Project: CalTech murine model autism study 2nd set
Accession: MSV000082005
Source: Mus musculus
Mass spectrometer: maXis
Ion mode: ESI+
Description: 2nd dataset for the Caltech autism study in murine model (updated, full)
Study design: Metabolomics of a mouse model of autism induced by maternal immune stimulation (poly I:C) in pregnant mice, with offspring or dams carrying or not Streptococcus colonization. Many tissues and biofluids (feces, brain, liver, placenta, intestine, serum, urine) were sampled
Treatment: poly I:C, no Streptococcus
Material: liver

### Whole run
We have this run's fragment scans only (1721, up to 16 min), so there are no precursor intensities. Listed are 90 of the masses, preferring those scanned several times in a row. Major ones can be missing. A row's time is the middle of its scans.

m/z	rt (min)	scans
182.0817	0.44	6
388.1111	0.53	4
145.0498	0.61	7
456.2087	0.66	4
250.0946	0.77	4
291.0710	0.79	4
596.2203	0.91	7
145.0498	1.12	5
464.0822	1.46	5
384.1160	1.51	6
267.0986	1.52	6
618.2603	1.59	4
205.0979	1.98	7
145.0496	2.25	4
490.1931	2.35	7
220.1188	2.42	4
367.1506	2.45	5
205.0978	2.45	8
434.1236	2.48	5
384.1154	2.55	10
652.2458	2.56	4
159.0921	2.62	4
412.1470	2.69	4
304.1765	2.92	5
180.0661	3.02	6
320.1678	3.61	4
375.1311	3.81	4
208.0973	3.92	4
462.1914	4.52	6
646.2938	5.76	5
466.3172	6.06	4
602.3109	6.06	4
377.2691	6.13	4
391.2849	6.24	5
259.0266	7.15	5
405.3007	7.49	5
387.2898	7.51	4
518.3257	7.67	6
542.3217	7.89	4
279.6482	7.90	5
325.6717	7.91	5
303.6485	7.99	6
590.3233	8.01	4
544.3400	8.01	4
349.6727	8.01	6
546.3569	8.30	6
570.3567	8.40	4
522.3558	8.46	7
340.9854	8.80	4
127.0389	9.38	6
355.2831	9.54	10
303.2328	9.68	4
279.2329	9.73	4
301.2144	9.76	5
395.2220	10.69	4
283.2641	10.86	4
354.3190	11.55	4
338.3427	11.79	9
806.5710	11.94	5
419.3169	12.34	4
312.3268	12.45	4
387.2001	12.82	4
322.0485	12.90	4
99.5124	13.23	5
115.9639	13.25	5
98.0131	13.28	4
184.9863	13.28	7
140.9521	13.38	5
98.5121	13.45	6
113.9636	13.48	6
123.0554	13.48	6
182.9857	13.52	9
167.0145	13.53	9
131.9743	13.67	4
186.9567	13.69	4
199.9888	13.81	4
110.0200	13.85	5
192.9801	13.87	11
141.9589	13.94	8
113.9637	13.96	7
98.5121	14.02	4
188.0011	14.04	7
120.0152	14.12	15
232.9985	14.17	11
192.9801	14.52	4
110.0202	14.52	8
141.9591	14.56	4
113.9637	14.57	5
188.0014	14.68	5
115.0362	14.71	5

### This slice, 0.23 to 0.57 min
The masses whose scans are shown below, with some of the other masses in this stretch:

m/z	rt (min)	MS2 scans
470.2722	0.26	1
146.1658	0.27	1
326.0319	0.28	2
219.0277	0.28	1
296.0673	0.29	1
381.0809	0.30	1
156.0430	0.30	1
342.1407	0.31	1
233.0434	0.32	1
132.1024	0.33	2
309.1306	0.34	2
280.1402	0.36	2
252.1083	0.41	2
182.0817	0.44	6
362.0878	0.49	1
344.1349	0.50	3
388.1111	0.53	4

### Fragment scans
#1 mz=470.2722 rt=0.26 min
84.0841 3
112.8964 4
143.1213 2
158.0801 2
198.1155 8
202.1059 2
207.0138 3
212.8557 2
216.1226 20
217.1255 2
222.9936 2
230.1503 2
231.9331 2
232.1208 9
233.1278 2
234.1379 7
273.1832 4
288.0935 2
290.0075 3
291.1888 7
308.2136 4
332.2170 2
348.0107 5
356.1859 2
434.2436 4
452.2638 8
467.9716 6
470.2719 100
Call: Ion formula probably C19H40N3O10+. Confidence 0.58.
Ranked candidates for C19H39N3O10 [M+H]+: O=C(CNCCCCNCCCNCC(=O)C(O)C(O)C(O)CO)C(O)C(O)C(O)CO 0.33; something else 0.67
Peaks: 470.2719 C19H40N3O10+ (precursor); 452.2638 C19H38N3O9+ (loss of H2O); 356.1859 C18H28O7+•; 332.2170 C15H30N3O5+; 288.0935 C8H18NO10+; 273.1832 C13H25N2O4+; 234.1379 C13H18N2O2+•; 233.1278 C13H17N2O2+; 232.1208 C13H16N2O2+•; 230.1503 C10H20N3O3+; 216.1226 C10H18NO4+; 207.0138 C6H7O8+; 198.1155 C13H14N2+•

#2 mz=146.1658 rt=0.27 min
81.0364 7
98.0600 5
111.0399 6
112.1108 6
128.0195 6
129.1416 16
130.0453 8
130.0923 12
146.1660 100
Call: Ion formula probably C7H20N3+.

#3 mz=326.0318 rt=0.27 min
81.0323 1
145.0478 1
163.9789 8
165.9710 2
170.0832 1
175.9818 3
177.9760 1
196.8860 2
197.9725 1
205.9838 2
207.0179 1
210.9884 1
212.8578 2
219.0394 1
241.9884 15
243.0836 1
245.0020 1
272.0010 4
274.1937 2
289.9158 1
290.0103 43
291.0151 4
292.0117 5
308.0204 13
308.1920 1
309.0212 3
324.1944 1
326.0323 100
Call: Neutral losses: H2O to 308.0204, 2 H2O to 290.0103, C6H10O5 to 163.9789.

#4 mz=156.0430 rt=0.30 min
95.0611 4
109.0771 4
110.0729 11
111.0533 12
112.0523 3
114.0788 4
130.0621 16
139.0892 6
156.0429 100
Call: Neutral losses: CO2 to 112.0523.

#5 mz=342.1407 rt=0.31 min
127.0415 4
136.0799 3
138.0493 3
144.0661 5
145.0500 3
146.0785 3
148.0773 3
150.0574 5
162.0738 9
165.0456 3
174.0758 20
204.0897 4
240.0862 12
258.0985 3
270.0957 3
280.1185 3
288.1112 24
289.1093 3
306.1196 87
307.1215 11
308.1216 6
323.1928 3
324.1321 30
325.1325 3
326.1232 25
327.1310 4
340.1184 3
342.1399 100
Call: Neutral losses: H2O to 324.1321, 2 H2O to 306.1196. Fragments with one fitting formula: 144.0661 C6H10NO3+.

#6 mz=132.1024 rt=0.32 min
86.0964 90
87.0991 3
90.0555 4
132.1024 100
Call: Ion C6H14NO2+, likely [M+H]+ of C6H13NO2; structure open. Confidence 0.99.
Ranked candidates for C6H13NO2 [M+H]+: 2-(propylamino)propanoic acid, CCCNC(C)C(=O)O 0.10; Leucine, CC(C)CC(N)C(=O)O 0.09; something else 0.81
Peaks: 132.1024 C6H14NO2+ (precursor); 90.0555 C3H8NO2+ (loss of C3H6); 86.0964 C5H12N+ (loss of CH2O2)

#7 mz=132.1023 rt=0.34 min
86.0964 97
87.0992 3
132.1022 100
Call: Ion C6H14NO2+, likely [M+H]+ of C6H13NO2; structure open. Confidence 0.99.
Ranked candidates for C6H13NO2 [M+H]+: 2-(propylamino)propanoic acid, CCCNC(C)C(=O)O 0.10; Leucine, CC(C)CC(N)C(=O)O 0.09; something else 0.81
Peaks: 132.1022 C6H14NO2+ (precursor); 86.0964 C5H12N+ (loss of CH2O2)

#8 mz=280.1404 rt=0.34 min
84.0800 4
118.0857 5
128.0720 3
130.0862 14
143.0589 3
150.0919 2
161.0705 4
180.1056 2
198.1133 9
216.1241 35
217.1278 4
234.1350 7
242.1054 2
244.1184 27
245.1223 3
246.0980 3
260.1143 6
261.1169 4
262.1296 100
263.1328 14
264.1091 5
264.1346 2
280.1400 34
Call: Ion C11H22NO7+, likely [M+H]+ of C11H21NO7; structure open. Confidence 0.97. Class: Carboxylic acids and derivatives.
Ranked candidates for C11H21NO7 [M+H]+: N-(1-Deoxy-1-fructosyl)valine, CC(C)C(NCC1(O)OC(CO)C(O)C1O)C(=O)O 0.15; CC(C)C(NCC(=O)C(O)C(O)C(O)CO)C(=O)O 0.08; N-(1-deoxy-fructopyranos-1-yl)-valine betaine, CC(C)C(NCC1(O)OCC(O)C(O)C1O)C(=O)O 0.07; something else 0.70
Peaks: 280.1400 C11H22NO7+ (precursor); 264.1091 C10H18NO7+ (loss of CH4); 262.1296 C11H20NO6+ (loss of H2O); 244.1184 C11H18NO5+ (loss of 2 H2O); 234.1350 C10H20NO5+ (loss of CH2O2); 216.1241 C10H18NO4+ (loss of CH2O2 + H2O); 198.1133 C10H16NO3+; 130.0862 C6H12NO2+; 118.0857 C5H12NO2+; 84.0800 C5H10N+

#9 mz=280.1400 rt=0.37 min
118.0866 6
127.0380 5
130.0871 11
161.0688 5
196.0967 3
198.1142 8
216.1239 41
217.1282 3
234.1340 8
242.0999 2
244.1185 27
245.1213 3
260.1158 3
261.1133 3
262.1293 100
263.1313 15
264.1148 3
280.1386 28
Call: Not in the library, but it fragments like a known compound (CC(C)CC(NC(C=O)C(O)C(O)C(O)CO)C(=O)O) offset by -14.0157 = -CH2. Likely C11H21NO7, observed as [M+H]+. Treat the relationship as a lead only.
Peaks: 280.1386 C11H22NO7+ (precursor); 262.1293 C11H20NO6+ (loss of H2O); 244.1185 C11H18NO5+ (loss of 2 H2O); 234.1340 C10H20NO5+ (loss of CH2O2); 216.1239 C10H18NO4+ (loss of CH2O2 + H2O); 198.1142 C10H16NO3+; 196.0967 C10H14NO3+; 127.0380 C6H7O3+; 118.0866 C5H12NO2+

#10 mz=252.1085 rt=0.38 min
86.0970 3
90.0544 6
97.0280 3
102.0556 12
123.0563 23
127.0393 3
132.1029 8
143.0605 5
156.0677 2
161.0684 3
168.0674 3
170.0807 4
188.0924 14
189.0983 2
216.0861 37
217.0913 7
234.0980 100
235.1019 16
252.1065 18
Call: Ion C9H18NO7+, likely [M+H]+ of C9H17NO7; structure open. Confidence 0.95. Class: Carboxylic acids and derivatives.
Ranked candidates for C9H17NO7 [M+H]+: N-(1-Deoxy-1-fructosyl)alanine, CC(NCC1(O)OC(CO)C(O)C1O)C(=O)O 0.21; N-(1-deoxy-fructopyranos-1-yl)-alanine betaine, CC(NCC1(O)OCC(O)C(O)C1O)C(=O)O 0.16; CC(NC(C=O)C(O)C(O)C(O)CO)C(=O)O 0.14; CC(NCC(=O)C(O)C(O)C(O)CO)C(=O)O 0.04; something else 0.45
Peaks: 252.1065 C9H18NO7+ (precursor); 234.0980 C9H16NO6+ (loss of H2O); 216.0861 C9H14NO5+ (loss of 2 H2O); 188.0924 C8H14NO4+ (loss of CH2O2 + H2O); 170.0807 C8H12NO3+; 132.1029 C6H14NO2+; 102.0556 C4H8NO2+; 90.0544 C3H8NO2+

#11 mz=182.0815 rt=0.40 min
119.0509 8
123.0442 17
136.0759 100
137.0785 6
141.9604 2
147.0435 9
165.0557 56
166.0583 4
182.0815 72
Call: [M+H]+, C9H11NO3, NC(Cc1ccc(O)cc1)C(=O)O, Tyrosine [level 2].
Peaks: 182.0815 C9H12NO3+ (precursor); 165.0557 C9H9O3+ (loss of NH3); 147.0435 C9H7O2+ (loss of H2O + NH3); 136.0759 C8H10NO+ (loss of CH2O2); 123.0442 C7H7O2+ (loss of C2H5NO)

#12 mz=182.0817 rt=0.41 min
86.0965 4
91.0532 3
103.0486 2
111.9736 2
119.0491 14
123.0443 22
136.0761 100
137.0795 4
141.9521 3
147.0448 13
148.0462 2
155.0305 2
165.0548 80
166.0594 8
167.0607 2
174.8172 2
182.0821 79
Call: [M+H]+, C9H11NO3, NC(Cc1ccc(O)cc1)C(=O)O, Tyrosine [level 2].
Peaks: 182.0821 C9H12NO3+ (precursor); 165.0548 C9H9O3+ (loss of NH3); 147.0448 C9H7O2+ (loss of H2O + NH3); 136.0761 C8H10NO+ (loss of CH2O2); 123.0443 C7H7O2+ (loss of C2H5NO); 119.0491 C8H7O+ (loss of CH5NO2)

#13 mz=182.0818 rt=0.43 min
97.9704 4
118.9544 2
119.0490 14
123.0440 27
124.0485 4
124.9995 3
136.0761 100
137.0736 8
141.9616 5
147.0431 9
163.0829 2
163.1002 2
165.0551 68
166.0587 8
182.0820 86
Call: Putatively Tyrosine (C9H11NO3, [M+H]+): c1cc(CC(N)C(=O)O)ccc1O. (Organic acids and derivatives > Carboxylic acids and derivatives).
Peaks: 182.0820 C9H12NO3+ (precursor); 165.0551 C9H9O3+ (loss of NH3); 147.0431 C9H7O2+ (loss of H2O + NH3); 136.0761 C8H10NO+ (loss of CH2O2); 123.0440 C7H7O2+ (loss of C2H5NO); 119.0490 C8H7O+ (loss of CH5NO2)

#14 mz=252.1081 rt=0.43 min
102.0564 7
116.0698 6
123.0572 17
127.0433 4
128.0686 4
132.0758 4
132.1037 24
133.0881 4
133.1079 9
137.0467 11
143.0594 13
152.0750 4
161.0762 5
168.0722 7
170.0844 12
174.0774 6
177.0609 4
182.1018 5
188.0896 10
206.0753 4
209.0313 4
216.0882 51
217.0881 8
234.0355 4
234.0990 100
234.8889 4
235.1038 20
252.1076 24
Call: [M+H]+ of C10H13N5O3; a weak lead is Deoxyadenosine, Nc1ncnc2c1ncn2C1CC(O)C(CO)O1 or something close to it. This scan alone may not settle the call. Confidence 0.58.
Ranked candidates for C10H13N5O3 [M+H]+: Deoxyadenosine, Nc1ncnc2c1ncn2C1CC(O)C(CO)O1 0.43; 5'-deoxyadenosine, CC1OC(n2cnc3c(N)ncnc32)C(O)C1O 0.03; cordycepin, Nc1ncnc2c1ncn2C1OC(CO)CC1O 0.03; something else 0.51
Peaks: 252.1076 C10H14N5O3+ (precursor); 234.0990 C10H12N5O2+ (loss of H2O); 216.0882 C10H10N5O+ (loss of 2 H2O); 174.0774 C8H8N5+ (loss of C2H6O3); 143.0594 C9H7N2+; 137.0467 C5H5N4O+; 102.0564 C4H8NO2+

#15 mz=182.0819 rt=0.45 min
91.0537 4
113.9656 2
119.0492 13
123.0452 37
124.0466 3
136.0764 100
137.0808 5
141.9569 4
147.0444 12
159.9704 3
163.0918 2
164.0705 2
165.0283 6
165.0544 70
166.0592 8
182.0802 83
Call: Tyrosine, C9H11NO3, [M+H]+, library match (level 2). SMILES NC(Cc1ccc(O)cc1)C(=O)O.
Peaks: 182.0802 C9H12NO3+ (precursor); 165.0544 C9H9O3+ (loss of NH3); 147.0444 C9H7O2+ (loss of H2O + NH3); 136.0764 C8H10NO+ (loss of CH2O2); 123.0452 C7H7O2+ (loss of C2H5NO); 119.0492 C8H7O+ (loss of CH5NO2); 91.0537 C7H7+ (loss of C2H5NO3)

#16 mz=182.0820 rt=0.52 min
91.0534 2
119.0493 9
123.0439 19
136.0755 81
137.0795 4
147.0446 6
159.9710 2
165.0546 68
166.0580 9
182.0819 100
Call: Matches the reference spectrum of Tyrosine. Formula C9H11NO3, ion [M+H]+, structure NC(Cc1ccc(O)cc1)C(=O)O. Compound class: Carboxylic acids and derivatives.
Peaks: 182.0819 C9H12NO3+ (precursor); 165.0546 C9H9O3+ (loss of NH3); 147.0446 C9H7O2+ (loss of H2O + NH3); 136.0755 C8H10NO+ (loss of CH2O2); 123.0439 C7H7O2+ (loss of C2H5NO); 119.0493 C8H7O+ (loss of CH5NO2)

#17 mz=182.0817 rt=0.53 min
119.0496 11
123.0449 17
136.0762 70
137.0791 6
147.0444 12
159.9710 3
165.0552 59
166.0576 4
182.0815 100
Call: Tyrosine, C9H11NO3, [M+H]+, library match (level 2). SMILES NC(Cc1ccc(O)cc1)C(=O)O. Belongs to Carboxylic acids and derivatives.
Peaks: 182.0815 C9H12NO3+ (precursor); 165.0552 C9H9O3+ (loss of NH3); 147.0444 C9H7O2+ (loss of H2O + NH3); 136.0762 C8H10NO+ (loss of CH2O2); 123.0449 C7H7O2+ (loss of C2H5NO); 119.0496 C8H7O+ (loss of CH5NO2)

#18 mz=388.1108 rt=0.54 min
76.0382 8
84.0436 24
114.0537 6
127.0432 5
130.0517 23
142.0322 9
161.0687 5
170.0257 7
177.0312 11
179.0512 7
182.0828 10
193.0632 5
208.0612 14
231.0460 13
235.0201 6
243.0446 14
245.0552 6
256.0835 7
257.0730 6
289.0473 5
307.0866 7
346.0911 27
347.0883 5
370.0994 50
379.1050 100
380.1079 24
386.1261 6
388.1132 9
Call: Neutral losses: H2O to 370.0994. Fragments with one fitting formula: 76.0382 C2H6NO2+.

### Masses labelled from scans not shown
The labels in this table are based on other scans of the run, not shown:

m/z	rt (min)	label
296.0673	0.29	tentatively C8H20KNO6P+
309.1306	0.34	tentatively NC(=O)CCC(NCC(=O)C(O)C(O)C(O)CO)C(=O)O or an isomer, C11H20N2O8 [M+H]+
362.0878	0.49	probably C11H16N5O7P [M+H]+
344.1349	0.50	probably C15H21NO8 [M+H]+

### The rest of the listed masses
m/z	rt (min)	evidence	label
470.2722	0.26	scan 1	tentatively C19H40N3O10+
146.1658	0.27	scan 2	tentatively C7H20N3+
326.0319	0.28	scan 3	no label
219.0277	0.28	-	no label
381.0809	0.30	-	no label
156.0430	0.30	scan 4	no label
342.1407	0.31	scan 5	no label
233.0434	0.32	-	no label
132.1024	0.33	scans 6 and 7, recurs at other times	probably C6H13NO2 [M+H]+ (perhaps background, or a peak's tail)
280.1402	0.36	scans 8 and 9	probably C11H21NO7 [M+H]+
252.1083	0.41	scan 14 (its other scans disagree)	tentatively Deoxyadenosine or an isomer, C10H13N5O3 [M+H]+
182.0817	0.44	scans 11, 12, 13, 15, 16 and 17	putatively Tyrosine, C9H11NO3 [M+H]+
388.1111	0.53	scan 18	no label